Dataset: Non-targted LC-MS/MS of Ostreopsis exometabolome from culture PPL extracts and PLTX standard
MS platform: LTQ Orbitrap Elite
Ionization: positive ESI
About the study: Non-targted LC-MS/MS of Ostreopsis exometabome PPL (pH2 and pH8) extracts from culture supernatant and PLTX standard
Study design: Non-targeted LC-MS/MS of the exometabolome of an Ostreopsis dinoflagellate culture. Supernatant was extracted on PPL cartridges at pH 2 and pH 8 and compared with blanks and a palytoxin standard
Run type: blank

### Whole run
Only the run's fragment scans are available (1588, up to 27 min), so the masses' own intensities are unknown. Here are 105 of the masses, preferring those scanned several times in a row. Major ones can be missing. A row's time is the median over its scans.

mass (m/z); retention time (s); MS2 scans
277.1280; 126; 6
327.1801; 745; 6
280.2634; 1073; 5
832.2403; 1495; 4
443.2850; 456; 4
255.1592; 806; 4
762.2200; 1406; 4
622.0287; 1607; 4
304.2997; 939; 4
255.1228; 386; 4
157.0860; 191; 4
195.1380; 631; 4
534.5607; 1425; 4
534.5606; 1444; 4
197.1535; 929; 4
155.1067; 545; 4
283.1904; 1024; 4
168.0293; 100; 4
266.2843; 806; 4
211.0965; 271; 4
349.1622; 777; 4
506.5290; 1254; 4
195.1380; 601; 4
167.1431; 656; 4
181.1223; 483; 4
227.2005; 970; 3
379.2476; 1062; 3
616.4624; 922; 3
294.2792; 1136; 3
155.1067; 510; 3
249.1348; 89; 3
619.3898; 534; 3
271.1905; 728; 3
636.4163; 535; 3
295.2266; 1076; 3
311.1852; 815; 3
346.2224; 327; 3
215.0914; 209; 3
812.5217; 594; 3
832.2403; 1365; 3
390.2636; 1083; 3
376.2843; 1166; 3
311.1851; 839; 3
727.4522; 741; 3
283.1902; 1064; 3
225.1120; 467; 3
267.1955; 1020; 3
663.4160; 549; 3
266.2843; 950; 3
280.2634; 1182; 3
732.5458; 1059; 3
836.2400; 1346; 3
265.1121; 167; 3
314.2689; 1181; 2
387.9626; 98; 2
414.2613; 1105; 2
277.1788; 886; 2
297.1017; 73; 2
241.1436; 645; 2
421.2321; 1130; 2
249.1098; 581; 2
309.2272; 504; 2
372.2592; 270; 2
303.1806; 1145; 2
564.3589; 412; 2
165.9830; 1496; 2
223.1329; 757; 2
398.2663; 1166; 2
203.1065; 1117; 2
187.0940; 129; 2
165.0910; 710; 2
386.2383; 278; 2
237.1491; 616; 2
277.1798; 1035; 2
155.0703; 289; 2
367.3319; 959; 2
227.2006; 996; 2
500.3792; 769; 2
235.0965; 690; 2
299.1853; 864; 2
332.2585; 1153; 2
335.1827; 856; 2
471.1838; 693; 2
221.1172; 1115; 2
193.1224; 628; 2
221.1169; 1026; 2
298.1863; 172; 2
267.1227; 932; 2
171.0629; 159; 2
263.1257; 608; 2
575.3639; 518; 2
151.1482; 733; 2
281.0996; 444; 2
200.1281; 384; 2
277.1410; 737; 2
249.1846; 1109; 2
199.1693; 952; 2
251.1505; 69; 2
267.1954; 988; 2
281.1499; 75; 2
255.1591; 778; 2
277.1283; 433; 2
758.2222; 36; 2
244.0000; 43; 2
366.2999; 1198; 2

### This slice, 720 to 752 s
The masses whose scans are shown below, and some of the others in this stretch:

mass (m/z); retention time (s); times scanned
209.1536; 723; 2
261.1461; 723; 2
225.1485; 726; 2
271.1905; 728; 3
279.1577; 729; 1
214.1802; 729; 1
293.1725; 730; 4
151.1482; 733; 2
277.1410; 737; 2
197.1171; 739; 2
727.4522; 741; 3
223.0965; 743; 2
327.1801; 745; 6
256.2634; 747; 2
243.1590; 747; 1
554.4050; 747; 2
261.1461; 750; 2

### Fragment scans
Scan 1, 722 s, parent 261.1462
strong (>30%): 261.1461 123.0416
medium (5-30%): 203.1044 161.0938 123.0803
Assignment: Ion C14H22NaO3+, likely [M+Na]+ of C14H22O3; structure open. (p = 0.99).
Annotated peaks:
- 261.1461 precursor
- 203.1044 C11H16NaO2+ (C3H6O lost)
- 161.0938 C9H14NaO+
- 123.0803 C8H11O+
- 123.0416 C5H8NaO2+

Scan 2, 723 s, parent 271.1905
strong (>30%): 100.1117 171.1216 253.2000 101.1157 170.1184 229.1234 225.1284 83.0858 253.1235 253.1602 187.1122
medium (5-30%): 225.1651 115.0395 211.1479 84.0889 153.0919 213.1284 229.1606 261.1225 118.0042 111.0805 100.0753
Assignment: Ion formula probably C15H27O4+. This ion alone may not settle the call.

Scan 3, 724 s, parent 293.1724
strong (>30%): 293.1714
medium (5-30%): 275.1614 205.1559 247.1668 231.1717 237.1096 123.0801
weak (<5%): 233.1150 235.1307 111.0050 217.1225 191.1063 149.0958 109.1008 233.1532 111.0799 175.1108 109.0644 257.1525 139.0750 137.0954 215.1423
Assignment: Ion C15H26NaO4+, likely [M+Na]+ of C15H26O4; structure open. (p = 0.78).
Annotated peaks:
- 293.1714 precursor
- 275.1614 C15H24NaO3+ (H2O lost)
- 247.1668 C14H24NaO2+ (CH2O2 lost)
- 237.1096 C11H18NaO4+ (C4H8 lost)
- 235.1307 C12H20NaO3+ (C3H6O lost)
- 233.1532 C15H21O2+
- 233.1150 C12H18NaO3+ (C3H8O lost)
- 231.1717 C14H24NaO+ (CH2O3 lost)
- 215.1423 C15H19O+
- 205.1559 C12H22NaO+ (C3H4O3 lost)
- 191.1063 C12H15O2+
- 175.1108 C12H15O+
- 149.0958 C10H13O+
- 139.0750 C8H11O2+
- 137.0954 C9H13O+
- 123.0801 C8H11O+
- 111.0799 C7H11O+
- 111.0050 C3H4NaO3+
- 109.1008 C8H13+
- 109.0644 C7H9O+

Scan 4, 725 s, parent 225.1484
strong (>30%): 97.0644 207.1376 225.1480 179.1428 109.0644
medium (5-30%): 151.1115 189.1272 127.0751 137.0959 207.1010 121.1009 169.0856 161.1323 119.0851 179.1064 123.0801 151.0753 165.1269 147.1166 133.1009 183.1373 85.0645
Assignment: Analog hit: 2-(6-hydroxy-6-methyloctyl)-2H-furan-5-one | CCC(C)(O)CCCCCC1C=CC(=O)O1 | [M+H-H2O]+ | delta +15.9949 | +O. That gives C13H21O3+. The link is tentative.
Annotated peaks:
- 225.1480 precursor
- 207.1376 C13H19O2+ (H2O lost)
- 189.1272 C13H17O+ (2 H2O lost)
- 179.1428 C12H19O+ (CH2O2 lost)
- 169.0856 C9H13O3+ (C4H8 lost)
- 165.1269 C11H17O+ (C2H4O2 lost)
- 151.1115 C10H15O+ (C3H6O2 lost)
- 151.0753 C9H11O2+ (C4H10O lost)
- 147.1166 C11H15+ (C2H6O3 lost)
- 137.0959 C9H13O+ (C4H8O2 lost)
- 133.1009 C10H13+ (C3H8O3 lost)
- 127.0751 C7H11O2+ (C6H10O lost)
- 123.0801 C8H11O+
- 121.1009 C9H13+
- 119.0851 C9H11+
- 109.0644 C7H9O+
- 97.0644 C6H9O+
- 85.0645 C5H9O+

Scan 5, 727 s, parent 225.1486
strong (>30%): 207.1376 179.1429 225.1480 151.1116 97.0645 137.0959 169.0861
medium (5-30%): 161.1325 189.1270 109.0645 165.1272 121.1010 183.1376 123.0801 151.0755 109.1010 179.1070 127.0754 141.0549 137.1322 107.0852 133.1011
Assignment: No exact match. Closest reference: 5-(6-Methyl-6-hydroxyheptyl)furan-2(5H)-one, CC(C)(O)CCCCCC1C=CC(=O)O1 ([M+H-H2O]+ 195.1380), shifted by +30.0106 (+CH2O). Ion formula C13H21O3+. The formula is firmer than the structure.
Annotated peaks:
- 225.1480 precursor
- 207.1376 C13H19O2+ (H2O lost)
- 189.1270 C13H17O+ (2 H2O lost)
- 179.1429 C12H19O+ (CH2O2 lost)
- 179.1070 C11H15O2+ (C2H6O lost)
- 169.0861 C9H13O3+ (C4H8 lost)
- 165.1272 C11H17O+ (C2H4O2 lost)
- 151.1116 C10H15O+ (C3H6O2 lost)
- 151.0755 C9H11O2+ (C4H10O lost)
- 141.0549 C7H9O3+ (C6H12 lost)
- 137.0959 C9H13O+ (C4H8O2 lost)
- 133.1011 C10H13+ (C3H8O3 lost)
- 127.0754 C7H11O2+ (C6H10O lost)
- 123.0801 C8H11O+
- 121.1010 C9H13+
- 109.1010 C8H13+
- 109.0645 C7H9O+
- 107.0852 C8H11+
- 97.0645 C6H9O+

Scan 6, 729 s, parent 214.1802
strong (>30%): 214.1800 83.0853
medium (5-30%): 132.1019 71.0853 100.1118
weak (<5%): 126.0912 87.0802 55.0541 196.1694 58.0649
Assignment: Composition C12H24NO2+; not identified further. (p = 1.00).
Annotated peaks:
- 214.1800 precursor
- 132.1019 C6H14NO2+ (C6H10 lost)
- 126.0912 C7H12NO+ (C5H12O lost)
- 100.1118 C6H14N+
- 87.0802 C5H11O+
- 83.0853 C6H11+
- 71.0853 C5H11+

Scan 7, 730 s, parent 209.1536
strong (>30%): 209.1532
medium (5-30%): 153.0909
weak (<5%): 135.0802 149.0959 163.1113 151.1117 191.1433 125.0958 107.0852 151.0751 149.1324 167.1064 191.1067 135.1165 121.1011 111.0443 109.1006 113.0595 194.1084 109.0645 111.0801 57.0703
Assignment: Composition C13H21O2+; not identified further. (p = 1.00).
Annotated peaks:
- 209.1532 precursor
- 191.1433 C13H19O+ (H2O lost)
- 167.1064 C10H15O2+ (C3H6 lost)
- 163.1113 C11H15O+ (C2H6O lost)
- 153.0909 C9H13O2+ (C4H8 lost)
- 151.1117 C10H15O+ (C3H6O lost)
- 151.0751 C9H11O2+ (C4H10 lost)
- 149.1324 C11H17+ (C2H4O2 lost)
- 149.0959 C10H13O+ (C3H8O lost)
- 135.1165 C10H15+ (C3H6O2 lost)
- 135.0802 C9H11O+ (C4H10O lost)
- 125.0958 C8H13O+ (C5H8O lost)
- 121.1011 C9H13+ (C4H8O2 lost)
- 113.0595 C6H9O2+ (C7H12 lost)
- 111.0801 C7H11O+ (C6H10O lost)
- 111.0443 C6H7O2+ (C7H14 lost)
- 109.1006 C8H13+
- 109.0645 C7H9O+
- 107.0852 C8H11+
- 57.0703 C4H9+

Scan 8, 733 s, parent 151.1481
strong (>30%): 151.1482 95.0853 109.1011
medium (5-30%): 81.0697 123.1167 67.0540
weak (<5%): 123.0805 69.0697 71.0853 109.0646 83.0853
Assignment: Composition C11H19+; not identified further. (p = 1.00).
Annotated peaks:
- 151.1482 precursor
- 123.1167 C9H15+ (C2H4 lost)
- 109.1011 C8H13+ (C3H6 lost)
- 95.0853 C7H11+ (C4H8 lost)
- 81.0697 C6H9+ (C5H10 lost)
- 67.0540 C5H7+ (C6H12 lost)

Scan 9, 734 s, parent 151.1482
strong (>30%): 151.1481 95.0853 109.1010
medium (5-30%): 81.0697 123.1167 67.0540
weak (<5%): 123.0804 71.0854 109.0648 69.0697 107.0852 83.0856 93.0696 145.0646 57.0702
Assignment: Composition C11H19+; not identified further. (p = 1.00).
Annotated peaks:
- 151.1481 precursor
- 123.1167 C9H15+ (C2H4 lost)
- 109.1010 C8H13+ (C3H6 lost)
- 95.0853 C7H11+ (C4H8 lost)
- 81.0697 C6H9+ (C5H10 lost)
- 67.0540 C5H7+ (C6H12 lost)

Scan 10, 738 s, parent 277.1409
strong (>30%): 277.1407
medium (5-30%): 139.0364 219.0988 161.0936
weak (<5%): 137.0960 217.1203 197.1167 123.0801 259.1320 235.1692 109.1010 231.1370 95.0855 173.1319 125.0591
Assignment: Ion C14H22NaO4+, likely [M+Na]+ of C14H22O4; structure open. (p = 0.85).
Annotated peaks:
- 277.1407 precursor
- 219.0988 C11H16NaO3+ (C3H6O lost)
- 217.1203 C12H18NaO2+ (C2H4O2 lost)
- 197.1167 C11H17O3+ (C3H5NaO lost)
- 161.0936 C9H14NaO+
- 139.0364 C5H8NaO3+
- 137.0960 C9H13O+
- 123.0801 C8H11O+

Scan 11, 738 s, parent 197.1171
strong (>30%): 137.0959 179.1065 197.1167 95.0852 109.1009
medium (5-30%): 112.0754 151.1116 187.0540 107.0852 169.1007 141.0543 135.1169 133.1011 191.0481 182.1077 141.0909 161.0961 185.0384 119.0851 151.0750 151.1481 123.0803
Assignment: Composition C11H17O3+; not identified further. (p = 1.00).
Annotated peaks:
- 197.1167 precursor
- 179.1065 C11H15O2+ (H2O lost)
- 161.0961 C11H13O+ (2 H2O lost)
- 151.1116 C10H15O+ (CH2O2 lost)
- 151.0750 C9H11O2+ (C2H6O lost)
- 141.0909 C8H13O2+ (C3H4O lost)
- 141.0543 C7H9O3+ (C4H8 lost)
- 137.0959 C9H13O+ (C2H4O2 lost)
- 135.1169 C10H15+ (CH2O3 lost)
- 133.1011 C10H13+ (CH2O2 + H2O lost)
- 123.0803 C8H11O+ (C3H6O2 lost)
- 119.0851 C9H11+ (C2H6O3 lost)
- 109.1009 C8H13+ (C3H4O3 lost)
- 107.0852 C8H11+ (C3H6O3 lost)
- 95.0852 C7H11+

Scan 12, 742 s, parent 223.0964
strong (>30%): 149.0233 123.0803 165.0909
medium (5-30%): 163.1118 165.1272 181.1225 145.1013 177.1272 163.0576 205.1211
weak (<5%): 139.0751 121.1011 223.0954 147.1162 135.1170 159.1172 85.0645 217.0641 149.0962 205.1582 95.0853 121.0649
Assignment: Ion C12H15O4+, likely [M+H]+ of C12H14O4; structure open. (p = 0.96).
Ranked candidates for C12H14O4 [M+H]+:
- Diethyl phthalate, CCOC(=O)c1ccccc1C(=O)OCC, p=13%
- none of these, p=87%
Annotated peaks:
- 223.0954 precursor
- 165.0909 C10H13O2+ (C2H2O2 lost)
- 149.0233 C8H5O3+ (C4H10O lost)
- 145.1013 C11H13+ (CH2O4 lost)
- 139.0751 C8H11O2+ (C4H4O2 lost)
- 135.1170 C10H15+ (C2O4 lost)
- 123.0803 C8H11O+
- 121.1011 C9H13+

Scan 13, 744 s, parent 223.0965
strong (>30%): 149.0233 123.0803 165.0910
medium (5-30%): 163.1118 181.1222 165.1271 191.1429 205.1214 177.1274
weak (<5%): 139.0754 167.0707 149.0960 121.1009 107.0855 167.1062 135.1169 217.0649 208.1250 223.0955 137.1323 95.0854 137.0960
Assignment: Ion C12H15O4+, likely [M+H]+ of C12H14O4; structure open. (p = 0.96).
Ranked candidates for C12H14O4 [M+H]+:
- Diethyl phthalate, CCOC(=O)c1ccccc1C(=O)OCC, p=13%
- none of these, p=87%
Annotated peaks:
- 223.0955 precursor
- 167.1062 C10H15O2+ (C2O2 lost)
- 167.0707 C9H11O3+ (C3H4O lost)
- 165.0910 C10H13O2+ (C2H2O2 lost)
- 149.0960 C10H13O+ (C2H2O3 lost)
- 149.0233 C8H5O3+ (C4H10O lost)
- 139.0754 C8H11O2+ (C4H4O2 lost)
- 123.0803 C8H11O+
- 121.1009 C9H13+
- 107.0855 C8H11+

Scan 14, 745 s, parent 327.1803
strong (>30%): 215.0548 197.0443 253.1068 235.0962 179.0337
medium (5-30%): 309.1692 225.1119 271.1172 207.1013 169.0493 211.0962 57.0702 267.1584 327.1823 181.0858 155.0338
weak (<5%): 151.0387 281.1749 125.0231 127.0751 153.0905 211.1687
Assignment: Composition C17H27O6+; not identified further. (p = 1.00).
Annotated peaks:
- 327.1823 precursor
- 309.1692 C17H25O5+ (H2O lost)
- 281.1749 C16H25O4+ (CH2O2 lost)
- 271.1172 C13H19O6+ (C4H8 lost)
- 267.1584 C15H23O4+ (C2H4O2 lost)
- 253.1068 C13H17O5+ (C4H10O lost)
- 225.1119 C12H17O4+
- 215.0548 C9H11O6+
- 211.0962 C11H15O4+
- 207.1013 C12H15O3+
- 197.0443 C9H9O5+
- 181.0858 C10H13O3+
- 179.0337 C9H7O4+
- 169.0493 C8H9O4+
- 155.0338 C7H7O4+
- 151.0387 C8H7O3+
- 57.0702 C4H9+

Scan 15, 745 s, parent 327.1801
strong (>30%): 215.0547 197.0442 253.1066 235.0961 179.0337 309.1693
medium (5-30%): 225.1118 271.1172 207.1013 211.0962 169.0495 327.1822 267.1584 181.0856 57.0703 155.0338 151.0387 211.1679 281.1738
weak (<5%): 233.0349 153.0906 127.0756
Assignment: Composition C17H27O6+; not identified further. (p = 1.00).
Annotated peaks:
- 327.1822 precursor
- 309.1693 C17H25O5+ (H2O lost)
- 281.1738 C16H25O4+ (CH2O2 lost)
- 271.1172 C13H19O6+ (C4H8 lost)
- 267.1584 C15H23O4+ (C2H4O2 lost)
- 253.1066 C13H17O5+ (C4H10O lost)
- 225.1118 C12H17O4+
- 215.0547 C9H11O6+
- 211.1679 C13H23O2+
- 211.0962 C11H15O4+
- 207.1013 C12H15O3+
- 197.0442 C9H9O5+
- 181.0856 C10H13O3+
- 179.0337 C9H7O4+
- 169.0495 C8H9O4+
- 155.0338 C7H7O4+
- 151.0387 C8H7O3+
- 57.0703 C4H9+

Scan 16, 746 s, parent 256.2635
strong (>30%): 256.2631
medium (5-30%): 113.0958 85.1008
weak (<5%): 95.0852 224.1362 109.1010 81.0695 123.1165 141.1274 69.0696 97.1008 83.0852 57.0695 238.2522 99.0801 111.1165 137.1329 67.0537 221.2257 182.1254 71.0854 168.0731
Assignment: Composition C16H34NO+; not identified further. (p = 1.00).
Annotated peaks:
- 256.2631 precursor
- 238.2522 C16H32N+ (H2O lost)
- 221.2257 C16H29+ (H2O + NH3 lost)
- 141.1274 C9H17O+
- 137.1329 C10H17+
- 123.1165 C9H15+
- 113.0958 C7H13O+
- 111.1165 C8H15+
- 109.1010 C8H13+
- 99.0801 C6H11O+
- 97.1008 C7H13+
- 95.0852 C7H11+
- 85.1008 C6H13+
- 83.0852 C6H11+
- 81.0695 C6H9+
- 71.0854 C5H11+
- 69.0696 C5H9+
- 67.0537 C5H7+
- 57.0695 C4H9+

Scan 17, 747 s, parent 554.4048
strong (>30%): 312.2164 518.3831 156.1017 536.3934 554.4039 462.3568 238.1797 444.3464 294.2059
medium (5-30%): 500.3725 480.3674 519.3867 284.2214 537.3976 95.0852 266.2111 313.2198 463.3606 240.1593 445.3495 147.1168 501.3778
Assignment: Composition C31H56NO7+; not identified further. (p = 0.91).
Annotated peaks:
- 554.4039 precursor
- 536.3934 C31H54NO6+ (H2O lost)
- 518.3831 C31H52NO5+ (2 H2O lost)
- 500.3725 C31H50NO4+ (3 H2O lost)
- 480.3674 C28H50NO5+ (C3H6O2 lost)
- 462.3568 C28H48NO4+ (C3H8O3 lost)
- 444.3464 C28H46NO3+
- 312.2164 C17H30NO4+
- 294.2059 C17H28NO3+
- 284.2214 C16H30NO3+
- 266.2111 C16H28NO2+
- 240.1593 C13H22NO3+
- 238.1797 C14H24NO2+
- 156.1017 C8H14NO2+
- 147.1168 C11H15+
- 95.0852 C7H11+

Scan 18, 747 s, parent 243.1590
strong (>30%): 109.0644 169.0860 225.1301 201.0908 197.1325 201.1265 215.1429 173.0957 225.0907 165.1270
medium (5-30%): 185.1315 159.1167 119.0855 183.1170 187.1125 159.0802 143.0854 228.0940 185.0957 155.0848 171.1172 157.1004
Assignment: Ion formula probably C13H23O4+. This ion alone may not settle the call.

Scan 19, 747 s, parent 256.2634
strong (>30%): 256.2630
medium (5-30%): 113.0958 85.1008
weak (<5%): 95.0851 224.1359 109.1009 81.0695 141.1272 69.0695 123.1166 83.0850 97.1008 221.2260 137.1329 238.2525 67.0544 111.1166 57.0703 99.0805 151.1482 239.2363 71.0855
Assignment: Composition C16H34NO+; not identified further. (p = 1.00).
Annotated peaks:
- 256.2630 precursor
- 238.2525 C16H32N+ (H2O lost)
- 221.2260 C16H29+ (H2O + NH3 lost)
- 141.1272 C9H17O+
- 137.1329 C10H17+
- 123.1166 C9H15+
- 113.0958 C7H13O+
- 111.1166 C8H15+
- 109.1009 C8H13+
- 99.0805 C6H11O+
- 97.1008 C7H13+
- 95.0851 C7H11+
- 85.1008 C6H13+
- 83.0850 C6H11+
- 81.0695 C6H9+
- 69.0695 C5H9+
- 67.0544 C5H7+
- 57.0703 C4H9+

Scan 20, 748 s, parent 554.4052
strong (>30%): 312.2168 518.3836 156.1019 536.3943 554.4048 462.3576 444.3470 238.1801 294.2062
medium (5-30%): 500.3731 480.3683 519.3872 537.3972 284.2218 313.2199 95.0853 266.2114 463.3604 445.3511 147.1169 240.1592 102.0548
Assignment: Composition C31H56NO7+; not identified further. (p = 0.91).
Annotated peaks:
- 554.4048 precursor
- 536.3943 C31H54NO6+ (H2O lost)
- 518.3836 C31H52NO5+ (2 H2O lost)
- 500.3731 C31H50NO4+ (3 H2O lost)
- 480.3683 C28H50NO5+ (C3H6O2 lost)
- 462.3576 C28H48NO4+ (C3H8O3 lost)
- 444.3470 C28H46NO3+
- 312.2168 C17H30NO4+
- 294.2062 C17H28NO3+
- 284.2218 C16H30NO3+
- 266.2114 C16H28NO2+
- 240.1592 C13H22NO3+
- 238.1801 C14H24NO2+
- 156.1019 C8H14NO2+
- 147.1169 C11H15+
- 102.0548 C4H8NO2+
- 95.0853 C7H11+

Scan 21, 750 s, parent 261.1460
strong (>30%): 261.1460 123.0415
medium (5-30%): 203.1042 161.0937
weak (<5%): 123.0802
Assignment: Ion C14H22NaO3+, likely [M+Na]+ of C14H22O3; structure open. (p = 0.99).
Annotated peaks:
- 261.1460 precursor
- 203.1042 C11H16NaO2+ (C3H6O lost)
- 161.0937 C9H14NaO+
- 123.0802 C8H11O+
- 123.0415 C5H8NaO2+

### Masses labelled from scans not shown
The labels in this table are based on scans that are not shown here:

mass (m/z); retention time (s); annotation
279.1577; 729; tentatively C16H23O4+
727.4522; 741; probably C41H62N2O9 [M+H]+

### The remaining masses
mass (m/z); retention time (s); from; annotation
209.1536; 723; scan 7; C13H21O2+
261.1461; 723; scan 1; probably C14H22O3 [M+Na]+
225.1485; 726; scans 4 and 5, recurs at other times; C13H21O3+ (perhaps background, or a peak's tail)
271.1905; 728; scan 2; tentatively C15H27O4+
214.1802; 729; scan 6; C12H24NO2+
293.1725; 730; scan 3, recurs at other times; probably C15H26O4 [M+Na]+ (perhaps background, or a peak's tail)
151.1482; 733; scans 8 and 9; C11H19+
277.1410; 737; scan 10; probably C14H22O4 [M+Na]+
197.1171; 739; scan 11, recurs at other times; C11H17O3+ (perhaps background, or a peak's tail)
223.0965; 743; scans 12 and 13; probably C12H14O4 [M+H]+
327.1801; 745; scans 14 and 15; C17H27O6+
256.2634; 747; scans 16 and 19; C16H34NO+
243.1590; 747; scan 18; tentatively C13H23O4+
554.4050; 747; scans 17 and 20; C31H56NO7+
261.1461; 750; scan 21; probably C14H22O3 [M+Na]+